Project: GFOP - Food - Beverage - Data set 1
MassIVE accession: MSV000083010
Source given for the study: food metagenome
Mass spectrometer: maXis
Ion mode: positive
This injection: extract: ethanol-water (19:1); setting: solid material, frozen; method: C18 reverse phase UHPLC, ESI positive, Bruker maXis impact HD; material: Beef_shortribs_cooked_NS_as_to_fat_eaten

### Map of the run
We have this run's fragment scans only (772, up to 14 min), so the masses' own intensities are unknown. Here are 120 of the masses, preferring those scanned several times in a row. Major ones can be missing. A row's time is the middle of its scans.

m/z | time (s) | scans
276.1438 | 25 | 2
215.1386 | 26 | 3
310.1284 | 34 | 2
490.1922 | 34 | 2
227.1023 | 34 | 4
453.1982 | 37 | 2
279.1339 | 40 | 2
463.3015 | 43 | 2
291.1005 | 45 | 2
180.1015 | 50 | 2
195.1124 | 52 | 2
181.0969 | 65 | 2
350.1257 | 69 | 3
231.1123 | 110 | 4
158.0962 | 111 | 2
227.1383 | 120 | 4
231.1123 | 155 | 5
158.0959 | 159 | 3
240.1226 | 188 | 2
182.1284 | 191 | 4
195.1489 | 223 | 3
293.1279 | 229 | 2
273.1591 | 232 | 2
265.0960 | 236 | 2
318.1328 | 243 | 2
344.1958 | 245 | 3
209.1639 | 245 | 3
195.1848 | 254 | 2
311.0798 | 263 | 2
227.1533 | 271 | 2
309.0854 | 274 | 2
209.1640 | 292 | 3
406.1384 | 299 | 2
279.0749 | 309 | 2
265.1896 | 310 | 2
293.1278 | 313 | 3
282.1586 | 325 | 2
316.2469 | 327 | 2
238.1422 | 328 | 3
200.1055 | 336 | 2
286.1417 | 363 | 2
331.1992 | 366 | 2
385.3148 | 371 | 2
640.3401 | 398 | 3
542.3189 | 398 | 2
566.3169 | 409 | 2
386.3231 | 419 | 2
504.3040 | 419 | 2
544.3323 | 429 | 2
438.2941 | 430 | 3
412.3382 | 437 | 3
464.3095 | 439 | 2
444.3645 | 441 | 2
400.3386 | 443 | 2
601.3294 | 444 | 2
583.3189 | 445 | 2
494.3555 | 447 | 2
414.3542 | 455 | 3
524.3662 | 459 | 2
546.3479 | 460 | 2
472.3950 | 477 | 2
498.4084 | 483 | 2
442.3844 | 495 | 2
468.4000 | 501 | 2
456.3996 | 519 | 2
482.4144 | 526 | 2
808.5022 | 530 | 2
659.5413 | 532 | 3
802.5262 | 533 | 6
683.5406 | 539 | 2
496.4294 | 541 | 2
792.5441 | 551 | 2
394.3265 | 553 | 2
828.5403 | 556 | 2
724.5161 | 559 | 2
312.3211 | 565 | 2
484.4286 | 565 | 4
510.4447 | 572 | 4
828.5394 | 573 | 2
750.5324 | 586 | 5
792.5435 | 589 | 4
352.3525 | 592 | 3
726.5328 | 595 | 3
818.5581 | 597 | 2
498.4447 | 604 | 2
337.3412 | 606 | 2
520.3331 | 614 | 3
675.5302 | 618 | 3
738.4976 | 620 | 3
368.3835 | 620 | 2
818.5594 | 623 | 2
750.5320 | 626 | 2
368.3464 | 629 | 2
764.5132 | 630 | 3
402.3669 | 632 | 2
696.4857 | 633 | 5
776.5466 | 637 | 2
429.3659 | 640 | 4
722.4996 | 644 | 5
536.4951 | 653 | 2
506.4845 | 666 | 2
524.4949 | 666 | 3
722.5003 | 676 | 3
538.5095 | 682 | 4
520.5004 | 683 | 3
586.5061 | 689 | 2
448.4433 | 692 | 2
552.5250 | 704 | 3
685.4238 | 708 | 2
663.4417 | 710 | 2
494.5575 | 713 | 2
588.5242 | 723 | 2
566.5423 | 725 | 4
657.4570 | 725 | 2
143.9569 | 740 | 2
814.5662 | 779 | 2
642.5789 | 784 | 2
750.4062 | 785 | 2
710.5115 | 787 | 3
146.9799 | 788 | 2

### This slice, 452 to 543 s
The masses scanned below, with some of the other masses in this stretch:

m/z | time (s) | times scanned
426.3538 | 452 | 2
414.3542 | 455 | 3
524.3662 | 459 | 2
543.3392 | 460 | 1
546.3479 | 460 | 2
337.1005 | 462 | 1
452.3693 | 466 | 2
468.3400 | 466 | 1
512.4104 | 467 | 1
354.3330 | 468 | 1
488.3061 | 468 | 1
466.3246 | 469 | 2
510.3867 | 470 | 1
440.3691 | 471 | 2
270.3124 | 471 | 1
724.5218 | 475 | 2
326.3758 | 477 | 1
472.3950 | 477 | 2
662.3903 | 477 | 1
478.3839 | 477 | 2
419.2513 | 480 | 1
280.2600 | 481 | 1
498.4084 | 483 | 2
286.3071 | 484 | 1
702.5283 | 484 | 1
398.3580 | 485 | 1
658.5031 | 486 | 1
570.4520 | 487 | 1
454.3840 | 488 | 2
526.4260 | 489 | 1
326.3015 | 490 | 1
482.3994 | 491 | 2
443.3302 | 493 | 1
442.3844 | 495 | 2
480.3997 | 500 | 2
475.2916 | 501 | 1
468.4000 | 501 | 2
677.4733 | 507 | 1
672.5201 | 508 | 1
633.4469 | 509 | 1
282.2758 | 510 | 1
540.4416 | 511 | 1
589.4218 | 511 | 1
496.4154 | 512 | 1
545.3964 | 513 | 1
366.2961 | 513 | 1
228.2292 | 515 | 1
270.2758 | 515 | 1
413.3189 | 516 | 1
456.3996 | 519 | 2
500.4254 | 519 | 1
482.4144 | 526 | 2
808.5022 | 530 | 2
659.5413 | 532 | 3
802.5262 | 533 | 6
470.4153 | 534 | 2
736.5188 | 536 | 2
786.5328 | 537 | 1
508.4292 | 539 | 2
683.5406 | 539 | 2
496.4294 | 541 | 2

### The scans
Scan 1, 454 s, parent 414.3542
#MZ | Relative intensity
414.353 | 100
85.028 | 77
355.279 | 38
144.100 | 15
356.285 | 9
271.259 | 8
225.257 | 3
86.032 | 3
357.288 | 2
CAR 17:0, C24H47NO4, [M+H]+; acylcarnitine by its class-specific fragments.

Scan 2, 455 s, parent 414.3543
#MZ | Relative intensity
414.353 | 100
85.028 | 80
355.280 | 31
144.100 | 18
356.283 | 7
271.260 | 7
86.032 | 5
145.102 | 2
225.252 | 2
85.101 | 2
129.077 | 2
CAR 17:0, C24H47NO4, [M+H]+; acylcarnitine by its class-specific fragments.

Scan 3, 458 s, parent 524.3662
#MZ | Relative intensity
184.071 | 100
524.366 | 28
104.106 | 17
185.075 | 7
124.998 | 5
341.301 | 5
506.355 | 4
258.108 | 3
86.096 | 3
LPC 18:0, C26H54NO7P, [M+H]+; lysophosphatidylcholine by its class-specific fragments.

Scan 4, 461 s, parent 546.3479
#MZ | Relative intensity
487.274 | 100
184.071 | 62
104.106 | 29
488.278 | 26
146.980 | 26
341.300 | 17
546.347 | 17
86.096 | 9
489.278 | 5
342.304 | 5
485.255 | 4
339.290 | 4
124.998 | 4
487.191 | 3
Comes out with scan 3, and together they fit one molecule, C26H54NO7P, as [M+H]+ there and [M+Na]+ here. Tentative: LPC 18:0 (C26H54NO7P, [M+Na]+). Belongs to lysophosphatidylcholine.

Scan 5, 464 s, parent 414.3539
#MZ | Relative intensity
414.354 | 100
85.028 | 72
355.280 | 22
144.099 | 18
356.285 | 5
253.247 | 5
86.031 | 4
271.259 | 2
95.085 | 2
acylcarnitine; CAR 17:0; C24H47NO4; [M+H]+. Branching and the place of the chain on the backbone are not determined.

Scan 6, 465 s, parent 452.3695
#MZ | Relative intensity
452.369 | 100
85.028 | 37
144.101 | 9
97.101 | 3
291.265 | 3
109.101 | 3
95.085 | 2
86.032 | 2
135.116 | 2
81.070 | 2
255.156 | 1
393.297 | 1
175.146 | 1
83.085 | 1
acylcarnitine; CAR 20:2; C27H49NO4; [M+H]+.

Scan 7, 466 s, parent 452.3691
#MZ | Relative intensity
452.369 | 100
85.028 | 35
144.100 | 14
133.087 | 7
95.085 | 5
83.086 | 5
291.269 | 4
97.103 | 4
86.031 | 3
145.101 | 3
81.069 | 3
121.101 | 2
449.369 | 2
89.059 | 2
The ion is C27H50NO4+. Likely class: Fatty Acyls.

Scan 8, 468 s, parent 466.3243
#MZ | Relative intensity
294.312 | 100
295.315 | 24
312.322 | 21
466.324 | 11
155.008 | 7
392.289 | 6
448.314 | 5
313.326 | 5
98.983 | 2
Ion C23H49NO6P+, likely [M+H]+ of C23H48NO6P; structure open. Likely class: Glycerophospholipids. This scan alone may not settle the call.

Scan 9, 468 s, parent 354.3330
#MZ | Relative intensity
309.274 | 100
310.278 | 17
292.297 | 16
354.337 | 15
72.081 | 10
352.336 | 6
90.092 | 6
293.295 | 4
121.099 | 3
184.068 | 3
Ion C22H44NO2+, likely [M+H]+ of C22H43NO2; structure open. Likely class: Fatty Acyls.
Candidates for C22H43NO2 [M+H]+, with the chance of each: 2-(dimethylamino)ethyl (Z)-octadec-9-enoate, CCCCCCCCC=CCCCCCCCC(=O)OCCN(C)C: 18%; 1-(dimethylamino)ethyl (Z)-octadec-9-enoate, CCCCCCCCC=CCCCCCCCC(=O)OC(C)N(C)C: 9%; something else: 73%

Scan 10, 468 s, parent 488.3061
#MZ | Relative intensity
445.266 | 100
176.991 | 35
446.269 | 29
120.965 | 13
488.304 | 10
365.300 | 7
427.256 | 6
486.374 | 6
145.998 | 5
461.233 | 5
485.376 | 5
Appears at about the same time as scan 8, and the two masses fit one molecule, C23H48NO6P, as [M+H]+ there and [M+Na]+ here. Probably LPE O-18:1, C23H48NO6P, as [M+Na]+.

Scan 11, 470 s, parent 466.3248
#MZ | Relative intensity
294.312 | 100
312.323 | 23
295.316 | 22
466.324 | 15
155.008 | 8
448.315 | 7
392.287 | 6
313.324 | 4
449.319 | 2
Appears at about the same time as scan 10, and the two masses fit one molecule, C23H48NO6P, as [M+Na]+ there and [M+H]+ here. That would make the ion C23H49NO6P+.
Candidates for C23H48NO6P [M+H]+, with the chance of each: CCCCCCCCC=CCCCCCCCCNCCOP(=O)(O)OCC(O)CO (in silico): 9%; something else: 91%

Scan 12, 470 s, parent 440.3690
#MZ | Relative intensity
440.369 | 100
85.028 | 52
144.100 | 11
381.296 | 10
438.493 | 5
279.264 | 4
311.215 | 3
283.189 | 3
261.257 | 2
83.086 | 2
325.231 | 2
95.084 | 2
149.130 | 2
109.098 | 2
Lipid: CAR 19:1 (C26H49NO4, [M+H]+).

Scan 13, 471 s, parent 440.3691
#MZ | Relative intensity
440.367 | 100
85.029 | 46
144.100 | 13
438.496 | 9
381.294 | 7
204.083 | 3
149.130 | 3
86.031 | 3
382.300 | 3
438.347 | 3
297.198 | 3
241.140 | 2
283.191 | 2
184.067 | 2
Fragments are those of a acylcarnitine. Mass fits CAR 19:1, C26H49NO4, as [M+H]+.

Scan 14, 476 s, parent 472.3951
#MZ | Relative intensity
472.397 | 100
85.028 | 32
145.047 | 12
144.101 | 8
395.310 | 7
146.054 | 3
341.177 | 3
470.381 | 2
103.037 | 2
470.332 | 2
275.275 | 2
acylcarnitine; CAR 20:0;O; C27H53NO5; [M+H]+.

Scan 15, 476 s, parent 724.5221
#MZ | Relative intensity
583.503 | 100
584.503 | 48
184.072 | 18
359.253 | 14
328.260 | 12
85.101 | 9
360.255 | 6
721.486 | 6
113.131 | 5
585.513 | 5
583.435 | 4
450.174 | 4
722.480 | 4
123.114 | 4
Best ion formula, uncertain: C41H75NO7P+. Likely class: Glycerophospholipids.

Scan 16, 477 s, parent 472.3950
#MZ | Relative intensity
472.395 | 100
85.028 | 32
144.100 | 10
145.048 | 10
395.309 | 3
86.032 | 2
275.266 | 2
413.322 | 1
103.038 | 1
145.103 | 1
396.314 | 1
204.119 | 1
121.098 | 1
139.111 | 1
Level 3: CAR 20:0;O | C27H53NO5 | [M+H]+.

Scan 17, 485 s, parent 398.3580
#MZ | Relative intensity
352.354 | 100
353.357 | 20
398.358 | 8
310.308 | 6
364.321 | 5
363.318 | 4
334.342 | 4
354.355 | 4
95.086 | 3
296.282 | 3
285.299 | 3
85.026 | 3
Ion C24H48NO3+, likely [M+H]+ of C24H47NO3; structure open. Likely class: Carboxylic acids and derivatives.

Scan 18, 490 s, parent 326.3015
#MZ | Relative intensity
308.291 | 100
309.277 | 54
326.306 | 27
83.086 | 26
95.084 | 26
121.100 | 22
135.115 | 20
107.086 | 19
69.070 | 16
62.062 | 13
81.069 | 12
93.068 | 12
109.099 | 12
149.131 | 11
A weak lead: NAE 18:1, C20H39NO2, [M+H]+.

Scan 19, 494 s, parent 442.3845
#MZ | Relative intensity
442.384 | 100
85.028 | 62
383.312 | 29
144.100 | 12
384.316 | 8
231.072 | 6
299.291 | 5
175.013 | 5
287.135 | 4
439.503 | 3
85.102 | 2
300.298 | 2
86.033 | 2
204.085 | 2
acylcarnitine; CAR 19:0; C26H51NO4; [M+H]+.

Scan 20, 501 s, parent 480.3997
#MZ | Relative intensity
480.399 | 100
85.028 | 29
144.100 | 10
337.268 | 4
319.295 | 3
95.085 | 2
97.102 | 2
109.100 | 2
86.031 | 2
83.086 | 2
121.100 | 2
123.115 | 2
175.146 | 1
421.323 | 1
CAR 22:2, C29H53NO4, [M+H]+; acylcarnitine by its class-specific fragments.

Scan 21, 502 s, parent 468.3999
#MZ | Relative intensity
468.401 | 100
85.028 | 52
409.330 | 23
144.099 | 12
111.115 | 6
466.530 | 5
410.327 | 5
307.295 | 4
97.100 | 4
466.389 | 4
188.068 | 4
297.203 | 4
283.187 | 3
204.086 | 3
The ion is C28H54NO4+. Likely class: Fatty Acyls.

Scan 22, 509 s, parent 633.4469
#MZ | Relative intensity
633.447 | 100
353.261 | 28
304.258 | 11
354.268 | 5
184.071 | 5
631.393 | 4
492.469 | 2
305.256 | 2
The ion is C39H62NaO5+. This ion alone may not settle the call.

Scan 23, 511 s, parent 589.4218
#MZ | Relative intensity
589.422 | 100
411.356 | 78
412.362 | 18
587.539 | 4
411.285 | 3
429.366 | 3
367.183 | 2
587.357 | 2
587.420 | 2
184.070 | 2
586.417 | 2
Best ion formula, uncertain: C30H62NaO9+. This ion alone may not settle the call.

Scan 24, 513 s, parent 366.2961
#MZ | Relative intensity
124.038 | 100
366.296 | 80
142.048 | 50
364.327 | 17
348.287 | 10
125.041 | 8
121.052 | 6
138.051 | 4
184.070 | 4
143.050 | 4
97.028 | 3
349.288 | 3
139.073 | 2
Ion C22H40NO3+, likely [M+H]+ of C22H39NO3; structure open.

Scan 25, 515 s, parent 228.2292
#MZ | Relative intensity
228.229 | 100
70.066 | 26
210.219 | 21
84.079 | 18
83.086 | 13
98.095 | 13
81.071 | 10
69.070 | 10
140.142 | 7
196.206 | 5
The ion is C14H30NO+.

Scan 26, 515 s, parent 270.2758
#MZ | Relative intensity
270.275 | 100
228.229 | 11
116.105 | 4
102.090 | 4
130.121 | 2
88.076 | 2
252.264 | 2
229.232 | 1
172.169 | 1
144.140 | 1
Ion C17H36NO+, likely [M+H]+ of C17H35NO; structure open. Likely class: Fatty Acyls.
Candidates for C17H35NO [M+H]+, with the chance of each: N-propyltetradecanamide, CCCCCCCCCCCCCC(=O)NCCC: 7%; N,N-dimethylpentadecanamide, CCCCCCCCCCCCCCC(=O)N(C)C: 4%; something else: 89%

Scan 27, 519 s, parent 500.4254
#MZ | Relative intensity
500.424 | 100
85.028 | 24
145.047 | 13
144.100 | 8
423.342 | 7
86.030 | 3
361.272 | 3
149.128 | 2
Lipid: CAR 22:0;O (C29H57NO5, [M+H]+). Only the carbons, unsaturation and extra oxygens of the chain are known.

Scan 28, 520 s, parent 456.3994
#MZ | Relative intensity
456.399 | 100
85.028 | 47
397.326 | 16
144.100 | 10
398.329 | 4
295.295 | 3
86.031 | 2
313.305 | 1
The ion is C27H54NO4+. Likely class: Fatty Acyls.

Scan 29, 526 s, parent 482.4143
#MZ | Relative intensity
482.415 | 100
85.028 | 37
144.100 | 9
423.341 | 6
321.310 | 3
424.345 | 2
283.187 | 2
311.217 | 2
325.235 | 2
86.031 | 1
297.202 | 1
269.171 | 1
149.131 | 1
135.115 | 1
A weak lead: CAR 22:1, C29H56NO4, [M]+.

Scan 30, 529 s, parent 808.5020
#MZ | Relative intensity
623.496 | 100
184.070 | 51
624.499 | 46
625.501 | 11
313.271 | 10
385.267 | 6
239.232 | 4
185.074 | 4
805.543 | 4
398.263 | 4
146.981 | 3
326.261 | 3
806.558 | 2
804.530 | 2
The ion is C44H75NO10P+.

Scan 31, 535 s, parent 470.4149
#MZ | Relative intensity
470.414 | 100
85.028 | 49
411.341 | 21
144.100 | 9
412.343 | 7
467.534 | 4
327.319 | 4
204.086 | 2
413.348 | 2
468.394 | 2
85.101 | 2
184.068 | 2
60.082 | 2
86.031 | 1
Ion C28H56NO4+, likely [M+H]+ of C28H55NO4; structure open. Likely class: Fatty Acyls.

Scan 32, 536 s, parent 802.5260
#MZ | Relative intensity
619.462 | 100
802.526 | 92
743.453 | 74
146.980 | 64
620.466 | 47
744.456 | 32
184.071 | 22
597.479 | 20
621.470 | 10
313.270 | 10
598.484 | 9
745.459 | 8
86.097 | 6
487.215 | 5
Ion C44H78NNaO8P+, likely [M+Na]+ of C44H78NO8P; structure open. Likely class: Glycerophospholipids.

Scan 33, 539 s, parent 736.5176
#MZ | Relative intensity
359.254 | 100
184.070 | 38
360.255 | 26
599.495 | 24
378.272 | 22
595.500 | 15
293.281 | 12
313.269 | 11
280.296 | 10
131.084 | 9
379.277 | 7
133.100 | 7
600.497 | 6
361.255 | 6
The ion is C42H75NO7P+. Likely class: Glycerophospholipids.

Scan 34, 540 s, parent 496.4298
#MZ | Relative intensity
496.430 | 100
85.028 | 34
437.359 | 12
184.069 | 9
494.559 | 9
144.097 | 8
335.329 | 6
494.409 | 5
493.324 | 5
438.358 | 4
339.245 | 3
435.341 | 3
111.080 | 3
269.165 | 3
Mass differences fit C3H9N to 437.359.

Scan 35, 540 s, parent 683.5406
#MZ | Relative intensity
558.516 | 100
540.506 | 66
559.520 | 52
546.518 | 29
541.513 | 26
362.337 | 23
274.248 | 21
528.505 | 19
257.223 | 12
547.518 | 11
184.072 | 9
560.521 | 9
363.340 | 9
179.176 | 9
Reads as inorganic or metal-containing ion.

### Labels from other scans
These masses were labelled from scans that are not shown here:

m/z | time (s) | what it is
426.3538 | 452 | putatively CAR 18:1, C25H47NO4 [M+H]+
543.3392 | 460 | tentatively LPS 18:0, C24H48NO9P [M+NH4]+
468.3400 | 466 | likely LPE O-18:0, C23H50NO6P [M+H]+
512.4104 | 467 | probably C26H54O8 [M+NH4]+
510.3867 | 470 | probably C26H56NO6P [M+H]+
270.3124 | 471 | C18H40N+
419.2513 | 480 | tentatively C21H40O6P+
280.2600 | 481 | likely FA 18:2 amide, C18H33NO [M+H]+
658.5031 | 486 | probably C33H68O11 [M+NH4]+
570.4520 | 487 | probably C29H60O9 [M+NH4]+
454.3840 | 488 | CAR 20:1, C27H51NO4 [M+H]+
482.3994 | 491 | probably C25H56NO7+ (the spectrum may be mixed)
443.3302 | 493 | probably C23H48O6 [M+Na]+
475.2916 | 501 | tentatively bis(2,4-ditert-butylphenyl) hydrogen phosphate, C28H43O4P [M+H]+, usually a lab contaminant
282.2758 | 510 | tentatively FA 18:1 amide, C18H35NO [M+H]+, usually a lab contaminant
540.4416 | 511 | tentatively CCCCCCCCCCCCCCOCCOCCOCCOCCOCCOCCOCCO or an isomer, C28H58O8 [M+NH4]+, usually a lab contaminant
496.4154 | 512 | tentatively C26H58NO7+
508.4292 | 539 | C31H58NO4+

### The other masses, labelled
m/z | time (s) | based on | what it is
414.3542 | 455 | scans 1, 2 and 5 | CAR 17:0, C24H47NO4 [M+H]+
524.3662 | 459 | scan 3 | LPC 18:0, C26H54NO7P [M+H]+
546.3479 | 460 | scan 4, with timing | probably [M+Na]+ of the molecule that gives 524.3662 (LPC 18:0)
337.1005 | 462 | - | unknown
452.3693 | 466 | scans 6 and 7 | CAR 20:2, C27H49NO4 [M+H]+
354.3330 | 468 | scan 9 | probably C22H43NO2 [M+H]+
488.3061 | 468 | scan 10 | likely LPE O-18:1, C23H48NO6P [M+Na]+
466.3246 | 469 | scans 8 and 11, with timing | probably [M+H]+ of the molecule that gives 488.3061 (likely LPE O-18:1)
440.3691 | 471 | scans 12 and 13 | CAR 19:1, C26H49NO4 [M+H]+
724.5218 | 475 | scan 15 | tentatively C41H75NO7P+
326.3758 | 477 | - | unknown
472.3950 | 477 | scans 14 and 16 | CAR 20:0;O, C27H53NO5 [M+H]+
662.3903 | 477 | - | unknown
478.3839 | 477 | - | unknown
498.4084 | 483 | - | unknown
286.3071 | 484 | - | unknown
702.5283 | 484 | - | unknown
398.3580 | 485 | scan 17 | probably C24H47NO3 [M+H]+
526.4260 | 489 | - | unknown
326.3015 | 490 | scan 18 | tentatively NAE 18:1, C20H39NO2 [M+H]+
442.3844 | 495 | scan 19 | CAR 19:0, C26H51NO4 [M+H]+
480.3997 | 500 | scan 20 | CAR 22:2, C29H53NO4 [M+H]+
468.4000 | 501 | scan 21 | C28H54NO4+
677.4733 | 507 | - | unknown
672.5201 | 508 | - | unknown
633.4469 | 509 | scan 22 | probably C39H62NaO5+
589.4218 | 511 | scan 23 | tentatively C30H62NaO9+
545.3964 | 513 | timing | probably [M+Na]+ of the molecule that gives 540.4416 (tentatively CCCCCCCCCCCCCCOCCOCCOCCOCCOCCOCCOCCO or an isomer), usually a lab contaminant
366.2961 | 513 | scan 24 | probably C22H39NO3 [M+H]+
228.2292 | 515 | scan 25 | C14H30NO+
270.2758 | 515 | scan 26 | probably C17H35NO [M+H]+
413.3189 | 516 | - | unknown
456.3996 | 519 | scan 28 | C27H54NO4+
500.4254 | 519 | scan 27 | CAR 22:0;O, C29H57NO5 [M+H]+
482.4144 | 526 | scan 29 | tentatively CAR 22:1, C29H56NO4 [M]+
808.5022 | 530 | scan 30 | probably C44H75NO10P+
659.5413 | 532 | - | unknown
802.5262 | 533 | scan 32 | probably C44H78NO8P [M+Na]+
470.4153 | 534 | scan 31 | probably C28H55NO4 [M+H]+
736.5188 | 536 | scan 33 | C42H75NO7P+
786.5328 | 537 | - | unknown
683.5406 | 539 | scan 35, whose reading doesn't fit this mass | unknown
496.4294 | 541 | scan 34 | unknown

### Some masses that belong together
- At 459 s, 2 masses probably come from one molecule, LPC 18:0 (C26H54NO7P): 524.3662 [M+H]+ and 546.3479 [M+Na]+.
- At 468 s, 2 masses probably come from one molecule, likely LPE O-18:1 (C23H48NO6P): 488.3061 [M+Na]+ and 466.3246 [M+H]+.
- At 511 s, 2 masses probably come from one molecule, tentatively CCCCCCCCCCCCCCOCCOCCOCCOCCOCCOCCOCCO or an isomer (C28H58O8), usually a lab contaminant: 540.4416 [M+NH4]+ and 545.3964 [M+Na]+.